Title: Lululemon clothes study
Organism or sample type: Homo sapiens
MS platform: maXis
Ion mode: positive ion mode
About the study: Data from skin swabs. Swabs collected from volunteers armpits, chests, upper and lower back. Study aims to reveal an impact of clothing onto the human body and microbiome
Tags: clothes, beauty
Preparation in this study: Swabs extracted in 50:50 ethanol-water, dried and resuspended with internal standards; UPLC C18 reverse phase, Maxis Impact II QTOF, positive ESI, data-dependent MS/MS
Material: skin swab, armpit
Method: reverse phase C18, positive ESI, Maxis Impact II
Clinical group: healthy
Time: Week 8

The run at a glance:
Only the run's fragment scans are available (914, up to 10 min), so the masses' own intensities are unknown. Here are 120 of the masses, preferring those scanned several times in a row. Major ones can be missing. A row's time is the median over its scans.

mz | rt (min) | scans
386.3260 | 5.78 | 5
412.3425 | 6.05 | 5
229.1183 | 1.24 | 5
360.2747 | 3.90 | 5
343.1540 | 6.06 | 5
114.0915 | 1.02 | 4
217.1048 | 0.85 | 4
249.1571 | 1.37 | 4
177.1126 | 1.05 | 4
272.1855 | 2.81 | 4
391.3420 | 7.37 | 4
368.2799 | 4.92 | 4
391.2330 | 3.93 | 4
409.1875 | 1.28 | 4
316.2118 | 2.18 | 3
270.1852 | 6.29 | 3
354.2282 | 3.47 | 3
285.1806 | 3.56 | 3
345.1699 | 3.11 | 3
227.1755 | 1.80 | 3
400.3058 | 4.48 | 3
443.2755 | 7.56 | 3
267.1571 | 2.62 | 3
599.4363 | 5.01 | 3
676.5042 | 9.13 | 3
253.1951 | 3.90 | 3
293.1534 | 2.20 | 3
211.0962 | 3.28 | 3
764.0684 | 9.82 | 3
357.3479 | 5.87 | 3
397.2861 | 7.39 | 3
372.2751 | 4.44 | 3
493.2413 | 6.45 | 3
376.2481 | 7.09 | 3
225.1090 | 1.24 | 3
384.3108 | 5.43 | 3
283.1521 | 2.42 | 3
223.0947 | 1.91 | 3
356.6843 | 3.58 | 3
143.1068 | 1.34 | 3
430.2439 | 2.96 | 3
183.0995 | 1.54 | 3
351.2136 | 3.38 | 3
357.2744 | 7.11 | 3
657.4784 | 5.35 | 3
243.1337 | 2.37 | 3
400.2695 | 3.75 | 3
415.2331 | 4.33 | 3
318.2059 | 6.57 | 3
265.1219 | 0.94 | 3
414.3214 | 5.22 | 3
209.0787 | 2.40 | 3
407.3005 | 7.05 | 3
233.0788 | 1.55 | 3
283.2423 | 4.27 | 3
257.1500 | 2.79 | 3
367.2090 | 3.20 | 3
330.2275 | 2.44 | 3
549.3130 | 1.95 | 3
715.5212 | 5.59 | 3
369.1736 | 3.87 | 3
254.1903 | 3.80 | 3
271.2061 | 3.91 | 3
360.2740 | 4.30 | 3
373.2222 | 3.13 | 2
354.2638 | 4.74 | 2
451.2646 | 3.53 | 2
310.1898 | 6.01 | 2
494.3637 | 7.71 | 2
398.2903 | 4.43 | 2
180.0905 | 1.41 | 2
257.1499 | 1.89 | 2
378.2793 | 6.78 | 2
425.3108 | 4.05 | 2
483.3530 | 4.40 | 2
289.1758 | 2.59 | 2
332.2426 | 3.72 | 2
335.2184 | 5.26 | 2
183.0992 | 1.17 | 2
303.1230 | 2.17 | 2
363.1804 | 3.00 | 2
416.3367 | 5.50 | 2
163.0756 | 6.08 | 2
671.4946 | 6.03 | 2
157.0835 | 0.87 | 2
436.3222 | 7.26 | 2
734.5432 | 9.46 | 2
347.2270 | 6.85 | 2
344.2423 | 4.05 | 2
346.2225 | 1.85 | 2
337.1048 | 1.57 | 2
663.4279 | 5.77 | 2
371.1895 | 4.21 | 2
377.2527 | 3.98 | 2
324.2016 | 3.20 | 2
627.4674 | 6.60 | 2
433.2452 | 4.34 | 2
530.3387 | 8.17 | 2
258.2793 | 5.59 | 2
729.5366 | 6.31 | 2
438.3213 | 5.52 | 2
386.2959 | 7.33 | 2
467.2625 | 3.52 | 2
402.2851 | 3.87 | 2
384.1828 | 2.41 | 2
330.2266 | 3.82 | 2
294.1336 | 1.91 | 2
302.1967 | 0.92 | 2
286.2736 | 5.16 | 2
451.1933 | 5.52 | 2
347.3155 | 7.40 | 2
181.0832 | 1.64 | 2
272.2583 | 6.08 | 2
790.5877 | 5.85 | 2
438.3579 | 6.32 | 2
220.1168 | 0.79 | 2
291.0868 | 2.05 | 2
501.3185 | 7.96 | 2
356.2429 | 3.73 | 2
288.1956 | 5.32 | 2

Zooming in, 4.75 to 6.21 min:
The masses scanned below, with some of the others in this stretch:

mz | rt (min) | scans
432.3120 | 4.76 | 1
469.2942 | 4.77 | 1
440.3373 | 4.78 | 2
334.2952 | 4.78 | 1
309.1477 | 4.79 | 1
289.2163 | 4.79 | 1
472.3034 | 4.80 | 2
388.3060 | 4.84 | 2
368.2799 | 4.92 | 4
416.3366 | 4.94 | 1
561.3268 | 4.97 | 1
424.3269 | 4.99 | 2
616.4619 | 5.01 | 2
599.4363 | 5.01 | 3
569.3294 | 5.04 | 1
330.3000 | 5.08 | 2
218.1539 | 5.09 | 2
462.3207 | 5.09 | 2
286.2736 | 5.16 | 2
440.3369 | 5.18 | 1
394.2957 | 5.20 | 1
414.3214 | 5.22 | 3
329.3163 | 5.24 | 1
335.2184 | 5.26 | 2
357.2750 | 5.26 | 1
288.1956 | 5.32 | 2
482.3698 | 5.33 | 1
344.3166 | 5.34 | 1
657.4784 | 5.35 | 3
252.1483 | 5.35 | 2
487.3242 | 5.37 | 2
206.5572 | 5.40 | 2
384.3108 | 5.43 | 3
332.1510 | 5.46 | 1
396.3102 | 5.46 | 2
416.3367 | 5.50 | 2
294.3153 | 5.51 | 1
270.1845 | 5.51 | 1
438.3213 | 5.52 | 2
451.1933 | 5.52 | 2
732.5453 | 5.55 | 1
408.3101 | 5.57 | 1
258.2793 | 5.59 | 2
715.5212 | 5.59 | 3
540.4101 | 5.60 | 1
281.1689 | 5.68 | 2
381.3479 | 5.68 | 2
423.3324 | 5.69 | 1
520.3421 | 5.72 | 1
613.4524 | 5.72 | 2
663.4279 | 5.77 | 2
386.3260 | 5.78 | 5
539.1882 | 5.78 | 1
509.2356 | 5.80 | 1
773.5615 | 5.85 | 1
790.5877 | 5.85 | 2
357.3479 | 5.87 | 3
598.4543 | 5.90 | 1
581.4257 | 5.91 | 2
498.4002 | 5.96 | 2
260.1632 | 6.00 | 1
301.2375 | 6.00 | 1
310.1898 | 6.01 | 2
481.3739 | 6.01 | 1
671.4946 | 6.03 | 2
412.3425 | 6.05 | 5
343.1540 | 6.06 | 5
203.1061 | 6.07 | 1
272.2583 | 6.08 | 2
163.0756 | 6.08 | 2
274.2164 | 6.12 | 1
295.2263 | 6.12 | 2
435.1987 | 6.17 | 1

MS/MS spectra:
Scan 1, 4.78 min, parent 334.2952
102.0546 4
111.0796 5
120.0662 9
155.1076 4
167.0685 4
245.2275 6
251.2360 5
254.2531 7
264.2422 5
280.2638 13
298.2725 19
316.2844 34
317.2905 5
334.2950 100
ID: Tentative composition C18H40NO4+.
Peak formulas, by exact mass: 334.2950: C18H40NO4+ precursor; 316.2844: C18H38NO3+ (loss of H2O); 298.2725: C18H36NO2+ (loss of 2 H2O); 280.2638: C18H34NO+ (loss of 3 H2O); 251.2360: C17H31O+; 245.2275: C18H29+; 155.1076: C9H15O2+; 120.0662: C4H10NO3+; 111.0796: C7H11O+; 102.0546: C4H8NO2+

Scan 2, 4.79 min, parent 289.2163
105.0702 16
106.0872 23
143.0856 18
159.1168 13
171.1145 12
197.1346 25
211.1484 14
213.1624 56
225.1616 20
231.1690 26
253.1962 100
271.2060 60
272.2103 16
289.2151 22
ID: Ion formula C19H29O2+; adduct and structure open. Likely class: Steroids and steroid derivatives.
Peak formulas, by exact mass: 289.2151: C19H29O2+ precursor; 271.2060: C19H27O+ (loss of H2O); 253.1962: C19H25+ (loss of 2 H2O); 225.1616: C17H21+; 213.1624: C16H21+ (loss of C3H8O2); 211.1484: C16H19+; 159.1168: C12H15+; 143.0856: C11H11+; 105.0702: C8H9+
Candidates for C19H28O2 [M+H]+, with the chance of each: Dehydroepiandrosterone, CC12CCC3C(CC=C4CC(O)CCC43C)C1CCC2=O (0.10); 3beta-Hydroxy-5-androsten-16-one, CC12CCC3C(CC=C4CC(O)CCC43C)C1CC(=O)C2 (0.05); CC12CCC3C(=CCC4CC(O)CCC43C)C1CCC2=O (0.04); not listed (0.81)

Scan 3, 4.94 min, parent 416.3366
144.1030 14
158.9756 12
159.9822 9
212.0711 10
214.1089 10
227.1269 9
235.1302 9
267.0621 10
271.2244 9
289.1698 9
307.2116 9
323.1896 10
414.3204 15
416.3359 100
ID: acylcarnitine; CAR 16:0;O; C23H45NO5; [M+H]+. Only the carbons, unsaturation and extra oxygens of the chain are known.
Peak formulas, by exact mass: 416.3359: C23H46NO5+ precursor; 271.2244: C16H31O3+; 227.1269: C12H19O4+; 214.1089: C10H16NO4+; 144.1030: C7H14NO2+

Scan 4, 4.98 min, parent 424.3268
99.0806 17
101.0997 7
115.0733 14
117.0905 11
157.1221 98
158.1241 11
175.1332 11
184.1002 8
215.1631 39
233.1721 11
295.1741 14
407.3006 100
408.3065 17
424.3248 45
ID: Likely formula C21H42O7 ([M+NH4]+, ion C21H46NO7+).
Peak formulas, by exact mass: 424.3248: C21H46NO7+ precursor; 407.3006: C21H43O7+ (loss of NH3); 295.1741: C13H27O7+; 233.1721: C12H25O4+; 215.1631: C12H23O3+; 175.1332: C9H19O3+; 157.1221: C9H17O2+; 117.0905: C6H13O2+; 99.0806: C6H11O+
Candidates for C21H42O7 [M+NH4]+, with the chance of each: C=CCOCC(C)OCC(C)OCC(C)OCC(C)OCC(C)OCC(C)O (0.48); 1,5,9,13,17,21,25-heptaoxacyclooctacosane, C1COCCCOCCCOCCCOCCCOCCCOCCCOC1 (0.03); not listed (0.49)

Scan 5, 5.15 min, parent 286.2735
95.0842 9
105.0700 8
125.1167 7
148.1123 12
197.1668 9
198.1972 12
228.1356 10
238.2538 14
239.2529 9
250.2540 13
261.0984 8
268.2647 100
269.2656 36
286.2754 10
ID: Ion formula C17H36NO2+; adduct and structure open.
Peak formulas, by exact mass: 286.2754: C17H36NO2+ precursor; 268.2647: C17H34NO+ (loss of H2O); 250.2540: C17H32N+ (loss of 2 H2O); 238.2538: C16H32N+ (loss of CH4O2); 105.0700: C8H9+; 95.0842: C7H11+

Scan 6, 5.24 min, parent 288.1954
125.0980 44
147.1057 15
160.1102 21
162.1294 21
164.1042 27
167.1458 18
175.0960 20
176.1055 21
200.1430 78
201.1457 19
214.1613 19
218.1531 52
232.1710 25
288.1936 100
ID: Tentative composition C18H26NO2+.

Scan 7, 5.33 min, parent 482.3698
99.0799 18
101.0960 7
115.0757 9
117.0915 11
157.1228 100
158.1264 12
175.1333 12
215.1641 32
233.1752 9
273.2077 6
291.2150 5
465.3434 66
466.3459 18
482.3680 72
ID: Likely formula C24H48O8 ([M+NH4]+, ion C24H52NO8+).
Peak formulas, by exact mass: 482.3680: C24H52NO8+ precursor; 465.3434: C24H49O8+ (loss of NH3); 291.2150: C15H31O5+; 233.1752: C12H25O4+; 215.1641: C12H23O3+; 175.1333: C9H19O3+; 157.1228: C9H17O2+; 117.0915: C6H13O2+; 115.0757: C6H11O2+; 101.0960: C6H13O+; 99.0799: C6H11O+
Candidates for C24H48O8 [M+NH4]+, with the chance of each: CCC(C)(C)C(=O)OCCCOCCCOCCCOCCCOCCCOCCCO (0.10); C=CCOCC(C)OCC(C)OCC(C)OCC(C)OCC(C)OCC(C)OCC(C)O (in silico) (0.09); not listed (0.81)

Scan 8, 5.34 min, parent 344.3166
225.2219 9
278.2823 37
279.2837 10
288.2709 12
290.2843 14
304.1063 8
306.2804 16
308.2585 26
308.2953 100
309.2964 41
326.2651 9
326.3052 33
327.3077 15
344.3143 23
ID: Likely formula C20H41NO3 ([M+H]+, ion C20H42NO3+).
Peak formulas, by exact mass: 344.3143: C20H42NO3+ precursor; 326.3052: C20H40NO2+ (loss of H2O); 308.2953: C20H38NO+ (loss of 2 H2O); 290.2843: C20H36N+ (loss of 3 H2O); 278.2823: C19H36N+; 225.2219: C15H29O+

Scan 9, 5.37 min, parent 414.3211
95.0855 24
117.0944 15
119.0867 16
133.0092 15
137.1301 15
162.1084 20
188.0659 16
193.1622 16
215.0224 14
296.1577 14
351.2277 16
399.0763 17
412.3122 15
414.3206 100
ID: Tentative composition C23H44NO5+. A better scan would help confirm this. Much of the strong signal is not assigned to this ion.

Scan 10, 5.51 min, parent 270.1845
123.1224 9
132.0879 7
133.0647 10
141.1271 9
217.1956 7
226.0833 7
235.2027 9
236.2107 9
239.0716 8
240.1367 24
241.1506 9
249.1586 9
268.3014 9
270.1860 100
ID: Tentative composition C18H24NO+.

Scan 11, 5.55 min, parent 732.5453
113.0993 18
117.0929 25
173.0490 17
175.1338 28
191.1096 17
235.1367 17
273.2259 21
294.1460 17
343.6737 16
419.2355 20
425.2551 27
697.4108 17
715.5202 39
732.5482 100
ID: Ion formula C36H78NO13+; adduct and structure open. This ion alone may not settle the call.
Peak formulas, by exact mass: 732.5482: C36H78NO13+ precursor; 715.5202: C36H75O13+ (loss of NH3); 175.1338: C9H19O3+; 117.0929: C6H13O2+

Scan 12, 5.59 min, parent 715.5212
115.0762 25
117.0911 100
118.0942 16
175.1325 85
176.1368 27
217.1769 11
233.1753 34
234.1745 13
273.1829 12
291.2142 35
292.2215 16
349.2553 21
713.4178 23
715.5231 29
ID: [M+H]+ of C36H74O13; best candidate, uncertain: PPG (12), CC(O)COC(C)COC(C)COC(C)COC(C)COC(C)COC(C)COC(C)COC(C)COC(C)COC(C)COC(C)CO. Likely class: Organooxygen compounds.
Peak formulas, by exact mass: 715.5231: C36H75O13+ precursor; 273.1829: C18H25O2+; 233.1753: C12H25O4+; 175.1325: C9H19O3+; 117.0911: C6H13O2+; 115.0762: C6H11O2+
Candidates for C36H74O13 [M+H]+, with the chance of each: PPG (12), CC(O)COC(C)COC(C)COC(C)COC(C)COC(C)COC(C)COC(C)COC(C)COC(C)COC(C)COC(C)CO (0.69); not listed (0.31)

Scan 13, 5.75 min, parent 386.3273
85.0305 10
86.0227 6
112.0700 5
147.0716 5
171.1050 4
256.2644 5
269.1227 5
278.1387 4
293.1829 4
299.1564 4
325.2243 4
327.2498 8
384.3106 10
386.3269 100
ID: Tentative composition C22H44NO4+. A better scan would help confirm this.

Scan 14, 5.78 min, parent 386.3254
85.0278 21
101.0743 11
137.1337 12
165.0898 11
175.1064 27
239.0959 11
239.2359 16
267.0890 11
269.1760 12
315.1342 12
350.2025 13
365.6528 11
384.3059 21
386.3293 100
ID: Tentative composition C22H44NO4+. A better scan would help confirm this.

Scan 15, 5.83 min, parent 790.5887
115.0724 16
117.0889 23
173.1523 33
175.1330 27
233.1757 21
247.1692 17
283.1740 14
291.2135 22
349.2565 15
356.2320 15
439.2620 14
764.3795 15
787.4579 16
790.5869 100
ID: Tentative composition C39H84NO14+. This ion alone may not settle the call.
Peak formulas, by exact mass: 790.5869: C39H84NO14+ precursor; 356.2320: C15H34NO8+; 283.1740: C12H27O7+; 247.1692: C16H23O2+; 233.1757: C12H25O4+; 175.1330: C9H19O3+; 173.1523: C10H21O2+

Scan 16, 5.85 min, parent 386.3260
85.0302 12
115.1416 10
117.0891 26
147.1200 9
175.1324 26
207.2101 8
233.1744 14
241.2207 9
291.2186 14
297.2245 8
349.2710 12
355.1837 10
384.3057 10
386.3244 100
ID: Tentative composition C22H44NO4+. A better scan would help confirm this.

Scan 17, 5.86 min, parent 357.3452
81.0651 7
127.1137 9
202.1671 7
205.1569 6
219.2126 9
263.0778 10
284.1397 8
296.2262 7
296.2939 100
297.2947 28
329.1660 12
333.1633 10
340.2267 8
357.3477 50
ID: Ion formula C21H45N2O2+; adduct and structure open. A better scan would help confirm this.
Peak formulas, by exact mass: 357.3477: C21H45N2O2+ precursor; 296.2939: C19H38NO+ (loss of C2H7NO); 127.1137: C8H15O+
Candidates for C21H44N2O2 [M+H]+, with the chance of each: 3-(hexadecanoylamino)-N,N-dimethylpropan-1-amine oxide, CCCCCCCCCCCCCCCC(=O)NCCC[N+](C)(C)[O-] (0.10); N-[3-(2-hydroxyethylamino)propyl]hexadecanamide, CCCCCCCCCCCCCCCC(=O)NCCCNCCO (0.06); N-[2-(2-hydroxyethylamino)ethyl]heptadecanamide, CCCCCCCCCCCCCCCCC(=O)NCCNCCO (0.06); not listed (0.78)

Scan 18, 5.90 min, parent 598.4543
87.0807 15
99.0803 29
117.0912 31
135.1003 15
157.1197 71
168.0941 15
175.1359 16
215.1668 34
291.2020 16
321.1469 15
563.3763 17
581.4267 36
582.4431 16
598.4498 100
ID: Ion formula C30H64NO10+; adduct and structure open. This ion alone may not settle the call.
Peak formulas, by exact mass: 598.4498: C30H64NO10+ precursor; 581.4267: C30H61O10+ (loss of NH3); 135.1003: C6H15O3+; 117.0912: C6H13O2+; 99.0803: C6H11O+; 87.0807: C5H11O+

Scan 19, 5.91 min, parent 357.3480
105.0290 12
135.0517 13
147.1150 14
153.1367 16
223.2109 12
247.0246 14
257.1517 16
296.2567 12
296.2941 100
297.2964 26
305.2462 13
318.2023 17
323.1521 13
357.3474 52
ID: Ion formula C21H45N2O2+; adduct and structure open. A better scan would help confirm this.

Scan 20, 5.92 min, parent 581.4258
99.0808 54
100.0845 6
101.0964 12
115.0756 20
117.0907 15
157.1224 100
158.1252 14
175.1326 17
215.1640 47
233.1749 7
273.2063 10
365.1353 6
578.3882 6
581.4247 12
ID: Likely formula C30H60O10 ([M+H]+, ion C30H61O10+). Likely class: Organooxygen compounds.
Peak formulas, by exact mass: 581.4247: C30H61O10+ precursor; 273.2063: C15H29O4+; 233.1749: C12H25O4+; 215.1640: C12H23O3+; 175.1326: C9H19O3+; 157.1224: C9H17O2+; 117.0907: C6H13O2+; 115.0756: C6H11O2+; 101.0964: C6H13O+; 99.0808: C6H11O+
Candidates, with the chance of each: C=CCOCC(C)OCC(C)OCC(C)OCC(C)OCC(C)OCC(C)OCC(C)OCC(C)OCC(C)O as [M+H]+ (in silico) (0.13); C=CCOC(C)COC(C)COC(C)COC(C)COC(C)COC(C)COC(C)COC(C)COC(C)CO as [M+H]+ (in silico) (0.04); PPG (10), CC(O)COC(C)COC(C)COC(C)COC(C)COC(C)COC(C)COC(C)COC(C)COC(C)CO as [M+H-H2O]+ (0.03); not listed (0.80)

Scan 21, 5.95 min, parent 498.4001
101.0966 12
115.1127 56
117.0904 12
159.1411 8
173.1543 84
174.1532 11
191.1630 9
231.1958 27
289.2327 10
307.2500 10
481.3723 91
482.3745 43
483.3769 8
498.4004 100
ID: Ion formula C25H56NO8+; adduct and structure open. Likely class: Organooxygen compounds.
Peak formulas, by exact mass: 498.4004: C25H56NO8+ precursor; 481.3723: C25H53O8+ (loss of NH3); 307.2500: C16H35O5+; 231.1958: C13H27O3+; 191.1630: C10H23O3+; 173.1543: C10H21O2+; 117.0904: C6H13O2+; 115.1127: C7H15O+; 101.0966: C6H13O+

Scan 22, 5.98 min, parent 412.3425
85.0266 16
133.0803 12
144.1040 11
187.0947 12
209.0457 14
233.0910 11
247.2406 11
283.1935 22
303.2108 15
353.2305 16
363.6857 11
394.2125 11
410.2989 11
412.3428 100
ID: Tentative composition C24H46NO4+. A better scan would help confirm this.

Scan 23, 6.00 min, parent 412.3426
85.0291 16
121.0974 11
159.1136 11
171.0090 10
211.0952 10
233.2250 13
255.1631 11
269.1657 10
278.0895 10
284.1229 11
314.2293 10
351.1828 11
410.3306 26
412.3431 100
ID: Tentative composition C24H46NO4+. A better scan would help confirm this.

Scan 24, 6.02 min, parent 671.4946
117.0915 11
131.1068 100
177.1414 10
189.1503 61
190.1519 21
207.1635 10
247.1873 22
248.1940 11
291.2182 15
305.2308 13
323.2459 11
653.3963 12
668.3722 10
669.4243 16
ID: Tentative composition C34H71O12+.
Peak formulas, by exact mass: 323.2459: C16H35O6+; 305.2308: C16H33O5+; 291.2182: C15H31O5+; 189.1503: C10H21O3+; 131.1068: C7H15O2+; 117.0915: C6H13O2+
Candidates for C34H70O12 [M+H]+, with the chance of each: CCCCOCC(O)COC(C)COC(C)COC(C)COC(C)COC(C)COC(C)COC(C)COC(C)COC(C)CO (0.15); CCC(COCC(CC)(COCC(C)OCC(C)OCC(C)O)COCC(C)OCC(C)OCC(C)O)OCC(C)OCC(C)O (0.04); not listed (0.81)

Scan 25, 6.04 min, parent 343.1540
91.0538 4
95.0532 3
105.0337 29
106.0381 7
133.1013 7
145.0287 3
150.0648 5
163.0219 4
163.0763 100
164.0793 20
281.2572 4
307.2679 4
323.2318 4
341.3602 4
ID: [M+H]+ of C20H22O5; a weak lead is Di(propylene glycol) dibenzoate, CC(COCC(C)OC(=O)c1ccccc1)OC(=O)c1ccccc1 or something close to it. A better scan would help confirm this.
Peak formulas, by exact mass: 163.0763: C10H11O2+; 133.1013: C10H13+; 105.0337: C7H5O+
Candidates for C20H22O5 [M+H]+, with the chance of each: Di(propylene glycol) dibenzoate, CC(COCC(C)OC(=O)c1ccccc1)OC(=O)c1ccccc1 (0.29); 2-(2-benzoyloxypropoxy)propyl benzoate, CC(COC(=O)c1ccccc1)OCC(C)OC(=O)c1ccccc1 (0.17); 3-(3-benzoyloxypropoxy)propyl benzoate, O=C(OCCCOCCCOC(=O)c1ccccc1)c1ccccc1 (0.07); 3-(2-benzoyloxypropoxy)propyl benzoate, CC(COCCCOC(=O)c1ccccc1)OC(=O)c1ccccc1 (0.05); not listed (0.42)

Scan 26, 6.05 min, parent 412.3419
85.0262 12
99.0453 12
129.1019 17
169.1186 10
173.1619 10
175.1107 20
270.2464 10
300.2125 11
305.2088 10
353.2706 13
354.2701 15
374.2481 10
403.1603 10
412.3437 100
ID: Tentative composition C24H46NO4+. A better scan would help confirm this.

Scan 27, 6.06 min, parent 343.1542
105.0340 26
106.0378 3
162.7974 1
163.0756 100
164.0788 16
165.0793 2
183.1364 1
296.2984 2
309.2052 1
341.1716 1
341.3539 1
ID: [M+H]+ of C20H22O5; best candidate, uncertain: Di(propylene glycol) dibenzoate, CC(COCC(C)OC(=O)c1ccccc1)OC(=O)c1ccccc1. Likely class: Benzene and substituted derivatives.
Peak formulas, by exact mass: 163.0756: C10H11O2+; 105.0340: C7H5O+
Candidates for C20H22O5 [M+H]+, with the chance of each: Di(propylene glycol) dibenzoate, CC(COCC(C)OC(=O)c1ccccc1)OC(=O)c1ccccc1 (0.61); 2-(2-benzoyloxypropoxy)propyl benzoate, CC(COC(=O)c1ccccc1)OCC(C)OC(=O)c1ccccc1 (0.11); 3-(3-benzoyloxypropoxy)propyl benzoate, O=C(OCCCOCCCOC(=O)c1ccccc1)c1ccccc1 (0.10); 2-(1-benzoyloxypropan-2-yloxy)propyl benzoate, CC(COC(=O)c1ccccc1)OC(C)COC(=O)c1ccccc1 (0.09); not listed (0.09)

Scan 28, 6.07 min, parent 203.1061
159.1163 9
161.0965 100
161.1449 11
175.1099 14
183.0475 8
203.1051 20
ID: Likely formula C13H14O2 ([M+H]+, ion C13H15O2+).
Peak formulas, by exact mass: 203.1051: C13H15O2+ precursor; 175.1099: C12H15O+ (loss of CO); 161.0965: C11H13O+ (loss of C2H2O); 159.1163: C12H15+ (loss of CO2)

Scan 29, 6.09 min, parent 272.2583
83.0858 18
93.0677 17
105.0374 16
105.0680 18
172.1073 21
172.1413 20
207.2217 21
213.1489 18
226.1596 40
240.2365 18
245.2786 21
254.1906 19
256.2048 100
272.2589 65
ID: Tentative composition C16H34NO2+. Much of the strong signal is not assigned to this ion.

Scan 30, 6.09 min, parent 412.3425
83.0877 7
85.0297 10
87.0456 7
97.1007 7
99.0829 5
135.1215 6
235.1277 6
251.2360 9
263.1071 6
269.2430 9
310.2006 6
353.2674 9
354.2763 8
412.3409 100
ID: Tentative composition C24H46NO4+.

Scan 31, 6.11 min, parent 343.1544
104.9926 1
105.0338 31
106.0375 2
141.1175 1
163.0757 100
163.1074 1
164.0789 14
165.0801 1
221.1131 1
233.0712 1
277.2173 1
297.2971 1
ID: [M+H]+ of C20H22O5; best candidate, uncertain: Di(propylene glycol) dibenzoate, CC(COCC(C)OC(=O)c1ccccc1)OC(=O)c1ccccc1. Likely class: Benzene and substituted derivatives.
Peak formulas, by exact mass: 163.0757: C10H11O2+; 105.0338: C7H5O+
Candidates for C20H22O5 [M+H]+, with the chance of each: Di(propylene glycol) dibenzoate, CC(COCC(C)OC(=O)c1ccccc1)OC(=O)c1ccccc1 (0.61); 2-(2-benzoyloxypropoxy)propyl benzoate, CC(COC(=O)c1ccccc1)OCC(C)OC(=O)c1ccccc1 (0.11); 3-(3-benzoyloxypropoxy)propyl benzoate, O=C(OCCCOCCCOC(=O)c1ccccc1)c1ccccc1 (0.10); 2-(1-benzoyloxypropan-2-yloxy)propyl benzoate, CC(COC(=O)c1ccccc1)OC(C)COC(=O)c1ccccc1 (0.09); not listed (0.09)

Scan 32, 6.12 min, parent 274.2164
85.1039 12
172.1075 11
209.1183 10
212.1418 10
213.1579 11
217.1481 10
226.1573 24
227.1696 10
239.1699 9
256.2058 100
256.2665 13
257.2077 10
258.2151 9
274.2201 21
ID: Tentative composition C18H28NO+.
Peak formulas, by exact mass: 256.2058: C18H26N+ (loss of H2O); 226.1573: C16H20N+; 212.1418: C15H18N+

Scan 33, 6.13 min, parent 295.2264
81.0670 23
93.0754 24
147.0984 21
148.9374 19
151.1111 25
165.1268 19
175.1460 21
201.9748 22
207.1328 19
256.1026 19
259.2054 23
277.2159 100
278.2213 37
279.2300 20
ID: Ion formula C18H31O3+; adduct and structure open.

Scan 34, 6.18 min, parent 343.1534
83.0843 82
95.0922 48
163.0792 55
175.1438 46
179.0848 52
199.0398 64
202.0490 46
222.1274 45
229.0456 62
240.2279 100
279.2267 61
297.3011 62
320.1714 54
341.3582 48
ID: Ion formula C20H23O5+; adduct and structure open. A better scan would help confirm this. Much of the strong signal is not assigned to this ion.

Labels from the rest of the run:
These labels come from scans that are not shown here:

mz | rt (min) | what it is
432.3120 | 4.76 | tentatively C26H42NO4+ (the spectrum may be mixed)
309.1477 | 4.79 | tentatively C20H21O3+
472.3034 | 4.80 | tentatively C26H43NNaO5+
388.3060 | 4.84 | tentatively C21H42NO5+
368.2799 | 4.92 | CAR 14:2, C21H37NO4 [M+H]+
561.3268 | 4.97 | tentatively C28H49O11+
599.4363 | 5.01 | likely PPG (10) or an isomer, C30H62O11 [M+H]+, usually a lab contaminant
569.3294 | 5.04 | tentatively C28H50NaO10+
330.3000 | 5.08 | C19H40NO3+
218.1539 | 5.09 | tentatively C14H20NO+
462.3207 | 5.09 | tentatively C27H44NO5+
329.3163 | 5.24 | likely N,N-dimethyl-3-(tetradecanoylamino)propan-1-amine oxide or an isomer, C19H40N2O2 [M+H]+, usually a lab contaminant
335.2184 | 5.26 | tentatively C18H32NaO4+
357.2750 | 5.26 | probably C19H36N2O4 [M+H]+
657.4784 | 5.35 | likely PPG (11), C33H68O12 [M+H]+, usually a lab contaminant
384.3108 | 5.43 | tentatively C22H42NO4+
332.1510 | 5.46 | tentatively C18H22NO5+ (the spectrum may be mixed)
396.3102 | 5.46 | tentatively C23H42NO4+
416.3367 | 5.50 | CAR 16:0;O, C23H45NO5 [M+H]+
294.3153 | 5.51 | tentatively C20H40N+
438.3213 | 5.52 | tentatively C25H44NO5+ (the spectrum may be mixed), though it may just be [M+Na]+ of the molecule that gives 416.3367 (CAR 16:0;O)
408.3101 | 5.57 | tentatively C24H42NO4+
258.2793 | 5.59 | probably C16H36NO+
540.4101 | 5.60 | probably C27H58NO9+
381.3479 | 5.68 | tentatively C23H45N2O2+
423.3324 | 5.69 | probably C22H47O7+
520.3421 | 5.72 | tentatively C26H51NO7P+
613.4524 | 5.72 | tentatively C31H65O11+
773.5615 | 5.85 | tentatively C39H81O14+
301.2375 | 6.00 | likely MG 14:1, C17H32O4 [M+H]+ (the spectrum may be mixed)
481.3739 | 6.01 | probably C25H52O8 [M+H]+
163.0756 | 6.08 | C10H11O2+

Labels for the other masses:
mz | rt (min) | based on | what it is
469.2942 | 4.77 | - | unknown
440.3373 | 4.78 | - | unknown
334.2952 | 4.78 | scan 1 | tentatively C18H40NO4+
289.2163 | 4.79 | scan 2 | C19H29O2+
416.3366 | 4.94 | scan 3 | CAR 16:0;O, C23H45NO5 [M+H]+
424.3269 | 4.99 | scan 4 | probably C21H42O7 [M+NH4]+
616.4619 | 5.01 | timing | probably [M+NH4]+ of the molecule that gives 599.4363 (likely PPG (10) or an isomer), usually a lab contaminant
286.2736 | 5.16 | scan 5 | C17H36NO2+
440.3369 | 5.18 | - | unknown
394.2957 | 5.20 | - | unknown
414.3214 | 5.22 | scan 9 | tentatively C23H44NO5+ (the spectrum may be mixed)
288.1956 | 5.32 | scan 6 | tentatively C18H26NO2+
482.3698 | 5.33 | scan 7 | probably C24H48O8 [M+NH4]+
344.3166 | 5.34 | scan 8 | probably C20H41NO3 [M+H]+
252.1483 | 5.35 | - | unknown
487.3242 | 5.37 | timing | probably [M+Na]+ of the molecule that gives 482.3698 (C24H48O8)
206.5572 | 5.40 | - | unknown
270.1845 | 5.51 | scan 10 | tentatively C18H24NO+
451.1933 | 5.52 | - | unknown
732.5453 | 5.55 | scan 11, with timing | probably [M+NH4]+ of the molecule that gives 715.5212 (tentatively PPG (12)), usually a lab contaminant
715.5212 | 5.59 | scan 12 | tentatively PPG (12), C36H74O13 [M+H]+, usually a lab contaminant
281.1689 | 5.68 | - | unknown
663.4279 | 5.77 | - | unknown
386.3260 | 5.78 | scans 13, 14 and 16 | tentatively C22H44NO4+
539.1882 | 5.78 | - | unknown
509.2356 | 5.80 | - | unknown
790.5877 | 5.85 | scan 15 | tentatively C39H84NO14+
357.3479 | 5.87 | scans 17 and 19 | probably C21H45N2O2+
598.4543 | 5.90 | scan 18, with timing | probably [M+NH4]+ of the molecule that gives 581.4257 (C30H60O10)
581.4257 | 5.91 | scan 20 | probably C30H60O10 [M+H]+
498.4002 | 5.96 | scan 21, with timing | probably [M+NH4]+ of the molecule that gives 481.3739 (C25H52O8)
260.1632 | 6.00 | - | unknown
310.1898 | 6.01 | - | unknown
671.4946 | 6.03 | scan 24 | tentatively C34H71O12+
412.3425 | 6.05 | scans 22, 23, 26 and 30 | tentatively C24H46NO4+
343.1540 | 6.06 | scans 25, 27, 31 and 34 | tentatively Di(propylene glycol) dibenzoate or an isomer, C20H22O5 [M+H]+, usually a lab contaminant
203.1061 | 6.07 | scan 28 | probably C13H14O2 [M+H]+
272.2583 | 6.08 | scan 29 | tentatively C16H34NO2+ (the spectrum may be mixed)
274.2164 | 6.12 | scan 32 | tentatively C18H28NO+
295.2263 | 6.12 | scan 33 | probably C18H31O3+
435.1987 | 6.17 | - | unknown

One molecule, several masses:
- At 5.01 min, 2 masses probably come from one molecule, likely PPG (10) or an isomer (C30H62O11), usually a lab contaminant: 599.4363 [M+H]+ and 616.4619 [M+NH4]+.
- At 5.33 min, 2 masses probably come from one molecule, C24H48O8: 482.3698 [M+NH4]+ and 487.3242 [M+Na]+.
- At 5.59 min, 2 masses probably come from one molecule, tentatively PPG (12) (C36H74O13), usually a lab contaminant: 715.5212 [M+H]+ and 732.5453 [M+NH4]+.
- At 5.91 min, 2 masses probably come from one molecule, C30H60O10: 581.4257 [M+H]+ and 598.4543 [M+NH4]+.
- At 6.01 min, 2 masses probably come from one molecule, C25H52O8: 481.3739 [M+H]+ and 498.4002 [M+NH4]+.